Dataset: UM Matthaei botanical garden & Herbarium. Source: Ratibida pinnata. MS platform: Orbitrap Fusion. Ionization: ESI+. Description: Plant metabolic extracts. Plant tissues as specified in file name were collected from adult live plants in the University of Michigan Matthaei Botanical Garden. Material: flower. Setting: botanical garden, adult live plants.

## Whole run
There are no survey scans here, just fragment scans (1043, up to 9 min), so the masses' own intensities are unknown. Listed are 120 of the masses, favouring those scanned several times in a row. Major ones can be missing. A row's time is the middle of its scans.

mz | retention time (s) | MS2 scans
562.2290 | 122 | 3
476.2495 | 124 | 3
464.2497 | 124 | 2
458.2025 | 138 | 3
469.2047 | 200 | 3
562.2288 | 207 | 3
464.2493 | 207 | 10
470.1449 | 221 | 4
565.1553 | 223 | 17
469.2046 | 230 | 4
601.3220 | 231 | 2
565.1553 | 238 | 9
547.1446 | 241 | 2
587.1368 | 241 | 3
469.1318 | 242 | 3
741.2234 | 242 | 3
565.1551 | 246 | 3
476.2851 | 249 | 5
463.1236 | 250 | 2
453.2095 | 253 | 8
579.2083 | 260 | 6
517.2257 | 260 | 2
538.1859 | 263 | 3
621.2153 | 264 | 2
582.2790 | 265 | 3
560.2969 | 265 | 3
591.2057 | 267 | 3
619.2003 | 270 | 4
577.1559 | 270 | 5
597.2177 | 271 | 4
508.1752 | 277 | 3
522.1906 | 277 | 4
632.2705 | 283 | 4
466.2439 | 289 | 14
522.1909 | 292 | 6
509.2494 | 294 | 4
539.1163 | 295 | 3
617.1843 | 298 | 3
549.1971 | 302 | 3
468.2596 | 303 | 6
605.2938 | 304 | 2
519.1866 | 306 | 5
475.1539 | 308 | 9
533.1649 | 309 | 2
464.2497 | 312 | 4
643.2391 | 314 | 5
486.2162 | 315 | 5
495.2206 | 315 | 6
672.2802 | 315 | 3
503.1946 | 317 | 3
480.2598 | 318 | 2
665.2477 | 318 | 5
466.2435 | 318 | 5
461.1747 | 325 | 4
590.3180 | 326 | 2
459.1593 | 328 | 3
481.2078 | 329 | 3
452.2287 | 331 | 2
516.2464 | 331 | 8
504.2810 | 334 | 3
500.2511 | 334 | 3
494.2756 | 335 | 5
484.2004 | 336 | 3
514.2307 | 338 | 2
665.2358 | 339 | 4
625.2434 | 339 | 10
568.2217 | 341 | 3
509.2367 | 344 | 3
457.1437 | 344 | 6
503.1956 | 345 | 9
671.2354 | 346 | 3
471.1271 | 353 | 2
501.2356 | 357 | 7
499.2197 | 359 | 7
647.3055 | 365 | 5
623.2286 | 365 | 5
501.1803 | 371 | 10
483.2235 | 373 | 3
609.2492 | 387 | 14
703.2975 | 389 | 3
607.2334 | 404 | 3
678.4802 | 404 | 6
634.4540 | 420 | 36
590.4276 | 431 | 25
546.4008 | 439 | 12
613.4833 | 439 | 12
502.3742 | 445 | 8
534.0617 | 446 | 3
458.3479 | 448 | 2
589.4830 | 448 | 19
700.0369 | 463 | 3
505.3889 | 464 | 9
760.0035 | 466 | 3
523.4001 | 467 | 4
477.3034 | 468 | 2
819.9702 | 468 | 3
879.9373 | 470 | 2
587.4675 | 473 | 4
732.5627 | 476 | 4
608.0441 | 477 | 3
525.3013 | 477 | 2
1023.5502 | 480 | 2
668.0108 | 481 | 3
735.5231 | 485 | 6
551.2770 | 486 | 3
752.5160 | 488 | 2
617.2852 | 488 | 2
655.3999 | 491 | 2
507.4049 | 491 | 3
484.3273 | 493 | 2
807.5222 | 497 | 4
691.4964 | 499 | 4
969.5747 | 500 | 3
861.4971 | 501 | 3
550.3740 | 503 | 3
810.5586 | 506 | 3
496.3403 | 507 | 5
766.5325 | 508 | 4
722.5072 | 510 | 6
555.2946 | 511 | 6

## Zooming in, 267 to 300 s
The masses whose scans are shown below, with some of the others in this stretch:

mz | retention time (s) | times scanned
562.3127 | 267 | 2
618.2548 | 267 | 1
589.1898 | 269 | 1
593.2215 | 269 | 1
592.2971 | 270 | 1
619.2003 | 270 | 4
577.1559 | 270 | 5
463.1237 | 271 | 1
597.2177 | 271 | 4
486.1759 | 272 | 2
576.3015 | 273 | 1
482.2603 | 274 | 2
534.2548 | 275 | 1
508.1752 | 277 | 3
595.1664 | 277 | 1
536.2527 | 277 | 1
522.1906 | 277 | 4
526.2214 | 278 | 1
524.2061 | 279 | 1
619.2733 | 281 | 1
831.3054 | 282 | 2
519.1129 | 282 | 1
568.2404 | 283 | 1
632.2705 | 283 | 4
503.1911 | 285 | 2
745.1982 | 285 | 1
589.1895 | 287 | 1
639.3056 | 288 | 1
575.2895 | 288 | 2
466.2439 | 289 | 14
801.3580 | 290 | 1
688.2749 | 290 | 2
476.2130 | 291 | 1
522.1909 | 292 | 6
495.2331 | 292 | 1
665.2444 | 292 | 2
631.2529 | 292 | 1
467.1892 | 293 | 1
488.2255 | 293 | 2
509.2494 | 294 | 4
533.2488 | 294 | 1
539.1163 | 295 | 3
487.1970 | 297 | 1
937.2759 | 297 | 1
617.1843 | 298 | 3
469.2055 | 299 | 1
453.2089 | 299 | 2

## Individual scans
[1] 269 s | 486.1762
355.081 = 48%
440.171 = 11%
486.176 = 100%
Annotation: Precursor ion composition C25H28NO9+; no structure assigned.
Annotated peaks: m/z 355.081 C19H15O7+; m/z 440.171 C24H26NO7+; m/z 486.176 precursor

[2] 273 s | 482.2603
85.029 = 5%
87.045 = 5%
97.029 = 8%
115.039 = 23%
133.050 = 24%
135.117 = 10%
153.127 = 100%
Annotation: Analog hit: a known compound | CC(O)C=CC1C(C)CC(OC2OC(COC3OCC(O)(CO)C3O)C(O)C(O)C2O)CC1(C)C | [M+NH4]+ | delta -42.0470 | -C3H6. Ion C21H40NO11+, neutral C21H36O11. The formula is firmer than the structure.
Annotated peaks: m/z 85.029 C4H5O2+; m/z 87.045 C4H7O2+; m/z 97.029 C5H5O2+; m/z 115.039 C5H7O3+; m/z 133.050 C5H9O4+; m/z 135.117 C10H15+; m/z 153.127 C10H17O+

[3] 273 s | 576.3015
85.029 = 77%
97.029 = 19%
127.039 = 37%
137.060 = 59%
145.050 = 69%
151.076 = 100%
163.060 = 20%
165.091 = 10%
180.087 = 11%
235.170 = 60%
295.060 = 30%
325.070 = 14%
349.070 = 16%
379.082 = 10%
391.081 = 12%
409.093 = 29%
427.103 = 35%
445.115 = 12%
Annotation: Likely formula C27H42O12 ([M+NH4]+, ion C27H46NO12+). This scan alone may not settle the call.
Annotated peaks: m/z 85.029 C4H5O2+; m/z 97.029 C5H5O2+; m/z 127.039 C6H7O3+; m/z 137.060 C8H9O2+; m/z 145.050 C6H9O4+; m/z 151.076 C9H11O2+; m/z 163.060 C6H11O5+; m/z 165.091 C10H13O2+; m/z 180.087 C6H14NO5+; m/z 235.170 C15H23O2+; m/z 295.060 C17H11O5+

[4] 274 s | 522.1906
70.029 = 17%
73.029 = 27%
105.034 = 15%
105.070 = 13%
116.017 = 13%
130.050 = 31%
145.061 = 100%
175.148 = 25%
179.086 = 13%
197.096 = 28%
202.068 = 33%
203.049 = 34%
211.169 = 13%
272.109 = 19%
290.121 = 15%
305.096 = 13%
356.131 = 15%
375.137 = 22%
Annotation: Likely formula C24H31N3O8S ([M+H]+, ion C24H32N3O8S+). This scan alone may not settle the call.
Annotated peaks: m/z 70.029 C3H4NO+; m/z 73.029 C3H5O2+; m/z 105.034 C7H5O+; m/z 105.070 C8H9+; m/z 116.017 C4H6NOS+; m/z 130.050 C5H8NO3+; m/z 145.061 C5H9N2O3+; m/z 175.148 C13H19+; m/z 202.068 C12H12NS+; m/z 211.169 C13H23O2+; m/z 290.121 C16H20NO2S+; m/z 305.096 C15H17N2O3S+; m/z 356.131 C20H22NO3S+; m/z 375.137 C19H23N2O4S+

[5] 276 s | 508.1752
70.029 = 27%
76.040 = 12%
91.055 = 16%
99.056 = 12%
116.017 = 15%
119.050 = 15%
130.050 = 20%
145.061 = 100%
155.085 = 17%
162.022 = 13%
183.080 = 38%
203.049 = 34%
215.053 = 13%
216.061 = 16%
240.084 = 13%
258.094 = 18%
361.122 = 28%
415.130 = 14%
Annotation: Likely formula C23H29N3O8S ([M+H]+, ion C23H30N3O8S+). Likely class: Carboxylic acids and derivatives.
Annotated peaks: m/z 70.029 C3H4NO+; m/z 76.040 C2H6NO2+; m/z 91.055 C7H7+; m/z 99.056 C4H7N2O+; m/z 116.017 C4H6NOS+; m/z 119.050 C8H7O+; m/z 130.050 C5H8NO3+; m/z 145.061 C5H9N2O3+; m/z 155.085 C12H11+; m/z 162.022 C5H8NO3S+; m/z 215.053 C13H11OS+; m/z 361.122 C18H21N2O4S+

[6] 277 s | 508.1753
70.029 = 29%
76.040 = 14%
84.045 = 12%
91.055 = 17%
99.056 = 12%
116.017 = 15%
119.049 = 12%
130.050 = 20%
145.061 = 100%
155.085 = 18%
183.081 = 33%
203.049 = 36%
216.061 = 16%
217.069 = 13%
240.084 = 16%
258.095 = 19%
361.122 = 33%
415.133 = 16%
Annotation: Likely formula C23H29N3O8S ([M+H]+, ion C23H30N3O8S+). Likely class: Carboxylic acids and derivatives.
Annotated peaks: m/z 70.029 C3H4NO+; m/z 76.040 C2H6NO2+; m/z 84.045 C4H6NO+; m/z 91.055 C7H7+; m/z 99.056 C4H7N2O+; m/z 116.017 C4H6NOS+; m/z 119.049 C8H7O+; m/z 130.050 C5H8NO3+; m/z 145.061 C5H9N2O3+; m/z 217.069 C13H13OS+; m/z 361.122 C18H21N2O4S+; m/z 415.133 C21H23N2O5S+

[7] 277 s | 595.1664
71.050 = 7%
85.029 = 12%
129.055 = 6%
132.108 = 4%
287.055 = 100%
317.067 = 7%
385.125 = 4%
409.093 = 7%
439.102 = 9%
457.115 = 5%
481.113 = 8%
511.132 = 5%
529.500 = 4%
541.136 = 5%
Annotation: Ion formula C27H31O15+; adduct and structure open. Likely class: Flavonoids.
Annotated peaks: m/z 71.050 C4H7O+; m/z 85.029 C4H5O2+; m/z 129.055 C6H9O3+; m/z 287.055 C15H11O6+; m/z 317.067 C16H13O7+; m/z 457.115 C23H21O10+; m/z 481.113 C25H21O10+; m/z 541.136 C27H25O12+

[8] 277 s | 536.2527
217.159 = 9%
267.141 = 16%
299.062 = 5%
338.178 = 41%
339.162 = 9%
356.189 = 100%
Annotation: Mass differences fit C6H12O6 to 356.189.

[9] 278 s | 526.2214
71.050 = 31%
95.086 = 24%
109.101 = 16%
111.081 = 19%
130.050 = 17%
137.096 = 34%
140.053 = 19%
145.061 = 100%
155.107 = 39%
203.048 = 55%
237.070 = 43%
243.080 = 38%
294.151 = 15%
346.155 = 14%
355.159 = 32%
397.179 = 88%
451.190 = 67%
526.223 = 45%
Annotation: Formula candidates: C24H36N3O8S+ 0.10. Mass differences fit C2H5NO2 to 451.190, C5H7NO3 to 397.179. Low-mass fragments fit 145.061 C5H9N2O3+, 137.096 C9H13O+, 130.050 C5H8NO3+, 111.081 C7H11O+, 109.101 C8H13+, 95.086 C7H11+, 71.050 C4H7O+.

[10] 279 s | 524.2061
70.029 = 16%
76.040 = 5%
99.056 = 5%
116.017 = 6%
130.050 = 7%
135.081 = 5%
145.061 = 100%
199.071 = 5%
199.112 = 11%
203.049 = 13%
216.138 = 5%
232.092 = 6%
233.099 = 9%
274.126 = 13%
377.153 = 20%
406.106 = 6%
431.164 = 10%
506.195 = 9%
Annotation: Ion formula probably C24H34N3O8S+.
Annotated peaks: m/z 70.029 C3H4NO+; m/z 76.040 C2H6NO2+; m/z 99.056 C4H7N2O+; m/z 116.017 C4H6NOS+; m/z 130.050 C5H8NO3+; m/z 135.081 C9H11O+; m/z 145.061 C5H9N2O3+; m/z 199.071 C8H11N2O4+; m/z 199.112 C14H15O+; m/z 216.138 C14H18NO+; m/z 233.099 C14H17OS+; m/z 377.153 C19H25N2O4S+; m/z 406.106 C18H20N3O6S+; m/z 431.164 C22H27N2O5S+; m/z 506.195 C24H32N3O7S+

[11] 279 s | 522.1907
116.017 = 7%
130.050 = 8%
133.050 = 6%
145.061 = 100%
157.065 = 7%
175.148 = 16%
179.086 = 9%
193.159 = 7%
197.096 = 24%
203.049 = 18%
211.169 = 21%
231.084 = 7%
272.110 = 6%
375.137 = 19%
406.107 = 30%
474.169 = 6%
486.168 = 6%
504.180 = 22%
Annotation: Likely formula C24H31N3O8S ([M+H]+, ion C24H32N3O8S+). Likely class: Carboxylic acids and derivatives.
Annotated peaks: m/z 116.017 C4H6NOS+; m/z 130.050 C5H8NO3+; m/z 133.050 C5H9O4+; m/z 145.061 C5H9N2O3+; m/z 157.065 C11H9O+; m/z 175.148 C13H19+; m/z 193.159 C13H21O+; m/z 211.169 C13H23O2+; m/z 231.084 C14H15OS+; m/z 375.137 C19H23N2O4S+; m/z 406.107 C18H20N3O6S+; m/z 474.169 C23H28N3O6S+; m/z 486.168 C24H28N3O6S+; m/z 504.180 C24H30N3O7S+

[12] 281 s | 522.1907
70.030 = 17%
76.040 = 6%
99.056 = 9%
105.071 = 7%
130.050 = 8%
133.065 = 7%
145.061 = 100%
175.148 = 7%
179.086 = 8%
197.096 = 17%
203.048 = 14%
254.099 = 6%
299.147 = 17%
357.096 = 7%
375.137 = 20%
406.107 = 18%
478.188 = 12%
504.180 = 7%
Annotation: Likely formula C24H31N3O8S ([M+H]+, ion C24H32N3O8S+). Likely class: Carboxylic acids and derivatives.
Annotated peaks: m/z 70.030 C3H4NO+; m/z 76.040 C2H6NO2+; m/z 99.056 C4H7N2O+; m/z 105.071 C8H9+; m/z 130.050 C5H8NO3+; m/z 133.065 C9H9O+; m/z 145.061 C5H9N2O3+; m/z 175.148 C13H19+; m/z 203.048 C7H11N2O3S+; m/z 299.147 C19H23OS+; m/z 375.137 C19H23N2O4S+; m/z 406.107 C18H20N3O6S+; m/z 504.180 C24H30N3O7S+

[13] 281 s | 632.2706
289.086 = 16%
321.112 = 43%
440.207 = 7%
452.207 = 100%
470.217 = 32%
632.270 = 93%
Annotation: Likely formula C32H41NO12 ([M+H]+, ion C32H42NO12+).
Annotated peaks: m/z 289.086 C19H13O3+; m/z 321.112 C20H17O4+; m/z 440.207 C25H30NO6+; m/z 452.207 C26H30NO6+; m/z 470.217 C26H32NO7+; m/z 632.270 precursor

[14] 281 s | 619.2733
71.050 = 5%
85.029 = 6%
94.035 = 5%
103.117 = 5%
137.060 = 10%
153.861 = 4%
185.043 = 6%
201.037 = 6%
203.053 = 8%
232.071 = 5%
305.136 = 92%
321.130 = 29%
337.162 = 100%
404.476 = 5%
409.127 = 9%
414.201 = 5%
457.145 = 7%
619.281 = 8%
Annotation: Ion formula probably C33H39N4O8+. This scan alone may not settle the call.
Annotated peaks: m/z 71.050 C4H7O+; m/z 85.029 C4H5O2+; m/z 137.060 C8H9O2+; m/z 232.071 C11H10N3O3+; m/z 305.136 C12H21N2O7+; m/z 321.130 C12H21N2O8+; m/z 337.162 C13H25N2O8+; m/z 414.201 C22H28N3O5+; m/z 457.145 C31H21O4+; m/z 619.281 precursor

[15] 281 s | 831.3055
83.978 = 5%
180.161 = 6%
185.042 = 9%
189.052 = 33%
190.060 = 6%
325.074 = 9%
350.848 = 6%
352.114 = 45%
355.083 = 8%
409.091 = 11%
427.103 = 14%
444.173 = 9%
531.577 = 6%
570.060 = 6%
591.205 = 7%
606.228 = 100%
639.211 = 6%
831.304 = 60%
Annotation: Likely formula C39H52O18 ([M+Na]+, ion C39H52NaO18+). Likely class: Lignan glycosides. This scan alone may not settle the call.
Annotated peaks: m/z 185.042 C6H10NaO5+; m/z 189.052 C9H10NaO3+; m/z 325.074 C9H18NaO11+; m/z 355.083 C19H15O7+; m/z 831.304 precursor

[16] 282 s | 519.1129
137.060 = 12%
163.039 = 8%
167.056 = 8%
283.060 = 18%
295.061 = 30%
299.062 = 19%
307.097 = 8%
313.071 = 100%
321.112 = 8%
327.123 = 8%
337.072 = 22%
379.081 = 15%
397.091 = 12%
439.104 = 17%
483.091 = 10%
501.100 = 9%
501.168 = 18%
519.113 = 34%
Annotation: Likely formula C24H22O13 ([M+H]+, ion C24H23O13+).
Annotated peaks: m/z 137.060 C8H9O2+; m/z 163.039 C9H7O3+; m/z 167.056 C5H11O6+; m/z 283.060 C16H11O5+; m/z 295.061 C17H11O5+; m/z 299.062 C9H15O11+; m/z 307.097 C19H15O4+; m/z 313.071 C17H13O6+; m/z 321.112 C20H17O4+; m/z 327.123 C19H19O5+; m/z 337.072 C19H13O6+; m/z 379.081 C21H15O7+; m/z 397.091 C21H17O8+; m/z 439.104 C23H19O9+; m/z 483.091 C24H19O11+; m/z 519.113 precursor

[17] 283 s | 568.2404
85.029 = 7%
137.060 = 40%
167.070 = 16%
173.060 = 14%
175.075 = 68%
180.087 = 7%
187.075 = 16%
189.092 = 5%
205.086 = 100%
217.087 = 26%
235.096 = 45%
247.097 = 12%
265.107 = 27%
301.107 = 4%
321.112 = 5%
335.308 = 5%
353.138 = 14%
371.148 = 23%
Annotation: [M+NH4]+ of C27H34O12; a weak lead is Isoeucommin A, COc1cc(C2OCC3C(c4cc(OC)c(O)c(OC)c4)OCC23)ccc1OC1OC(CO)C(O)C(O)C1O or something close to it. Likely class: Lignan glycosides.
Chance of each structure for C27H34O12 [M+NH4]+: Isoeucommin A, COc1cc(C2OCC3C(c4cc(OC)c(O)c(OC)c4)OCC23)ccc1OC1OC(CO)C(O)C(O)C1O 0.26; Eucommin A, COc1cc(C2OCC3C(c4cc(OC)c(OC5OC(CO)C(O)C(O)C5O)c(OC)c4)OCC23)ccc1O 0.11; not listed 0.63
Annotated peaks: m/z 85.029 C4H5O2+; m/z 137.060 C8H9O2+; m/z 167.070 C9H11O3+; m/z 173.060 C11H9O2+; m/z 175.075 C11H11O2+; m/z 180.087 C6H14NO5+; m/z 187.075 C12H11O2+; m/z 189.092 C12H13O2+; m/z 205.086 C12H13O3+; m/z 217.087 C13H13O3+; m/z 235.096 C13H15O4+; m/z 247.097 C14H15O4+; m/z 265.107 C14H17O5+; m/z 301.107 C17H17O5+; m/z 371.148 C21H23O6+

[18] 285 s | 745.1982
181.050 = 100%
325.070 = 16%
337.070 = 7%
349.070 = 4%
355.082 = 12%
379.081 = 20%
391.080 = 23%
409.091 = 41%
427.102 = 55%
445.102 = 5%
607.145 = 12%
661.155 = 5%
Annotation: Likely formula C35H36O18 ([M+H]+, ion C35H37O18+). Likely class: Flavonoids.
Annotated peaks: m/z 181.050 C9H9O4+; m/z 325.070 C18H13O6+; m/z 337.070 C19H13O6+; m/z 349.070 C20H13O6+; m/z 355.082 C19H15O7+; m/z 379.081 C21H15O7+; m/z 391.080 C22H15O7+; m/z 409.091 C22H17O8+; m/z 427.102 C22H19O9+; m/z 445.102 C11H25O18+; m/z 607.145 C31H27O13+; m/z 661.155 C34H29O14+

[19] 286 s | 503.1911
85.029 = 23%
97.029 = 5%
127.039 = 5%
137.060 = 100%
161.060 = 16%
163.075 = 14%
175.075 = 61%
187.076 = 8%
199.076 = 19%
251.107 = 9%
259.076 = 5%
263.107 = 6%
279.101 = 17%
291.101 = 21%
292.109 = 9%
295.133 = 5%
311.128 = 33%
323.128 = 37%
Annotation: Ion formula C26H31O10+; adduct and structure open.
Annotated peaks: m/z 85.029 C4H5O2+; m/z 97.029 C5H5O2+; m/z 127.039 C6H7O3+; m/z 137.060 C8H9O2+; m/z 161.060 C10H9O2+; m/z 163.075 C10H11O2+; m/z 175.075 C11H11O2+; m/z 187.076 C12H11O2+; m/z 199.076 C13H11O2+; m/z 251.107 C17H15O2+; m/z 259.076 C18H11O2+; m/z 263.107 C18H15O2+; m/z 279.101 C18H15O3+; m/z 291.101 C19H15O3+; m/z 295.133 C19H19O3+; m/z 311.128 C19H19O4+; m/z 323.128 C20H19O4+

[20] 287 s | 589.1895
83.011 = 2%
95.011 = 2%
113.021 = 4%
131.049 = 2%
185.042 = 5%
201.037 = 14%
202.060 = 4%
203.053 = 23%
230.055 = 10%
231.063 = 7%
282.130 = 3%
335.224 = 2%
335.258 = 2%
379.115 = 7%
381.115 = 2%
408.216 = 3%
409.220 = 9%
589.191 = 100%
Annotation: Likely formula C27H34O13 ([M+Na]+, ion C27H34NaO13+).
Annotated peaks: m/z 83.011 C2H4NaO2+; m/z 95.011 C3H4NaO2+; m/z 113.021 C3H6NaO3+; m/z 131.049 C9H7O+; m/z 185.042 C6H10NaO5+; m/z 201.037 C6H10NaO6+; m/z 202.060 C10H11NaO3+•; m/z 203.053 C6H12NaO6+; m/z 230.055 C11H11NaO4+•; m/z 231.063 C11H12NaO4+; m/z 379.115 C20H20NaO6+; m/z 381.115 C16H22NaO9+; m/z 408.216 C22H32O7+•; m/z 589.191 precursor

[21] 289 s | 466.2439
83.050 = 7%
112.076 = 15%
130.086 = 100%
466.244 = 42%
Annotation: Formula candidates: C24H36NO8+ 0.84. Low-mass fragments fit 130.086 C6H12NO2+, 112.076 C6H10NO+, 83.050 C5H7O+.

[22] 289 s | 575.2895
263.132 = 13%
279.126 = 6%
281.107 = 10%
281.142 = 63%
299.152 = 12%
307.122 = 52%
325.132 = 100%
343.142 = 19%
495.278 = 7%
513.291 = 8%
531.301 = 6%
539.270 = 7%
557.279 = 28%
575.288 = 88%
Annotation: Formula candidates: C29H43N4O6S+ 0.19; C28H47O10S+ 0.08. Mass differences fit H2O to 557.279.

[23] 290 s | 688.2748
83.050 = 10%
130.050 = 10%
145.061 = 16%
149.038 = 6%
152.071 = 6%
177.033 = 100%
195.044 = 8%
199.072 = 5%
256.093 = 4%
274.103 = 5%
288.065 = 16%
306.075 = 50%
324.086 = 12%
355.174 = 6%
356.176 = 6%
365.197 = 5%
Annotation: Ion formula C30H46N3O13S+; adduct and structure open. Likely class: Carboxylic acids and derivatives.
Annotated peaks: m/z 83.050 C5H7O+; m/z 130.050 C5H8NO3+; m/z 145.061 C5H9N2O3+; m/z 152.071 C8H10NO2+; m/z 199.072 C8H11N2O4+; m/z 256.093 C10H14N3O5+; m/z 274.103 C10H16N3O6+; m/z 356.176 C23H22N3O+; m/z 365.197 C20H29O6+

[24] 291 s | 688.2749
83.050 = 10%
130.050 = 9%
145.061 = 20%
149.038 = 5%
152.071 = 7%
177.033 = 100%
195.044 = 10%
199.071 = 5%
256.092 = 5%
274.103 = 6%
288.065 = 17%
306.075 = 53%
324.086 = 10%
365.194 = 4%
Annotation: Ion formula C30H46N3O13S+; adduct and structure open. Likely class: Carboxylic acids and derivatives.
Annotated peaks: m/z 83.050 C5H7O+; m/z 130.050 C5H8NO3+; m/z 145.061 C5H9N2O3+; m/z 152.071 C8H10NO2+; m/z 199.071 C8H11N2O4+; m/z 274.103 C10H16N3O6+

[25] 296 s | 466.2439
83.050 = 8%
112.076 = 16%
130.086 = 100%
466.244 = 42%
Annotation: Formula candidates: C24H36NO8+ 0.84. Low-mass fragments fit 130.086 C6H12NO2+, 112.076 C6H10NO+, 83.050 C5H7O+.

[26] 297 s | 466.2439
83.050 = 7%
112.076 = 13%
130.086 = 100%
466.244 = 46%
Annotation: Formula candidates: C24H36NO8+ 0.84; C25H40NO3S2+ 0.16. Low-mass fragments fit 130.086 C6H12NO2+, 112.076 C6H10NO+, 83.050 C5H7O+.

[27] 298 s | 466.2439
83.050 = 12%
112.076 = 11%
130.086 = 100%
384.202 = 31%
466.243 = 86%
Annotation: Formula candidates: C24H36NO8+ 0.85; C25H40NO3S2+ 0.12. Assuming C24H36NO8+: peaks explained: 384.202 C19H30NO7+, 83.050 C5H7O+.

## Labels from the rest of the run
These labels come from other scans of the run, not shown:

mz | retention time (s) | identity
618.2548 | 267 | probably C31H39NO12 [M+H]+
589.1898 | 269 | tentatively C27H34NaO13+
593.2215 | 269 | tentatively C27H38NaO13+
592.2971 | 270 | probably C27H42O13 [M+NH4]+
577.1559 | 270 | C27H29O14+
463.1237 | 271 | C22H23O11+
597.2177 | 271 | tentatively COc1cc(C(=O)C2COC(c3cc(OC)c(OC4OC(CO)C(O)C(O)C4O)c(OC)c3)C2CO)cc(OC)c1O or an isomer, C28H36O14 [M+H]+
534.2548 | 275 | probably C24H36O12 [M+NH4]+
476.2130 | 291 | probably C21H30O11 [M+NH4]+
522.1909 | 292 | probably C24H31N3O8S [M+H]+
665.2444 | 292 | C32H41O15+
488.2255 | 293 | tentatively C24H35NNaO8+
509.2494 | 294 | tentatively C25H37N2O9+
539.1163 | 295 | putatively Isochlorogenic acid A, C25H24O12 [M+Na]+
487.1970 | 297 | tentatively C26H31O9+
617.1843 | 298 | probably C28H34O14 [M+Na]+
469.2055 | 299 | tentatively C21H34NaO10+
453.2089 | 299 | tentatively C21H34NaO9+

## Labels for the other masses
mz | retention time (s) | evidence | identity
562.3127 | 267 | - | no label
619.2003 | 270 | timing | probably [M+Na]+ of the molecule that gives 597.2177 (C28H36O14)
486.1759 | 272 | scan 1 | C25H28NO9+
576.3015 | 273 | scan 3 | probably C27H42O12 [M+NH4]+
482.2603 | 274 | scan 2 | probably C21H36O11 [M+NH4]+
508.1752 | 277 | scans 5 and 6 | probably C23H29N3O8S [M+H]+
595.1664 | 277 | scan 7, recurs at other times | C27H31O15+ (perhaps background, or a peak's tail)
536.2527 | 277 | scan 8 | no label
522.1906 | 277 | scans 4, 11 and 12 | probably C24H31N3O8S [M+H]+
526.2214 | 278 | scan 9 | no label
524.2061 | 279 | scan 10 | tentatively C24H34N3O8S+
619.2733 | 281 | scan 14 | tentatively C33H39N4O8+
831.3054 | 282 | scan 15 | probably C39H52O18 [M+Na]+
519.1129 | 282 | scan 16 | probably C24H22O13 [M+H]+
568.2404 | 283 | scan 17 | tentatively Isoeucommin A or an isomer, C27H34O12 [M+NH4]+
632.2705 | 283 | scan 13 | probably C32H41NO12 [M+H]+
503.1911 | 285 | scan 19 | C26H31O10+
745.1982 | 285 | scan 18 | probably C35H36O18 [M+H]+
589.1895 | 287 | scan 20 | probably C27H34O13 [M+Na]+
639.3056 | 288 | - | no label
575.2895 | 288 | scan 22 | no label
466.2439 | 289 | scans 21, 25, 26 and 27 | no label
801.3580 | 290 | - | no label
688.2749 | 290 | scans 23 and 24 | C30H46N3O13S+
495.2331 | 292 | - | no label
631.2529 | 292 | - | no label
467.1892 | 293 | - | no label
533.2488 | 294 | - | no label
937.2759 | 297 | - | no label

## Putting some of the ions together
- At 271 s, 2 masses probably come from one molecule, tentatively COc1cc(C(=O)C2COC(c3cc(OC)c(OC4OC(CO)C(O)C(O)C4O)c(OC)c3)C2CO)cc(OC)c1O or an isomer (C28H36O14): 597.2177 [M+H]+ and 619.2003 [M+Na]+.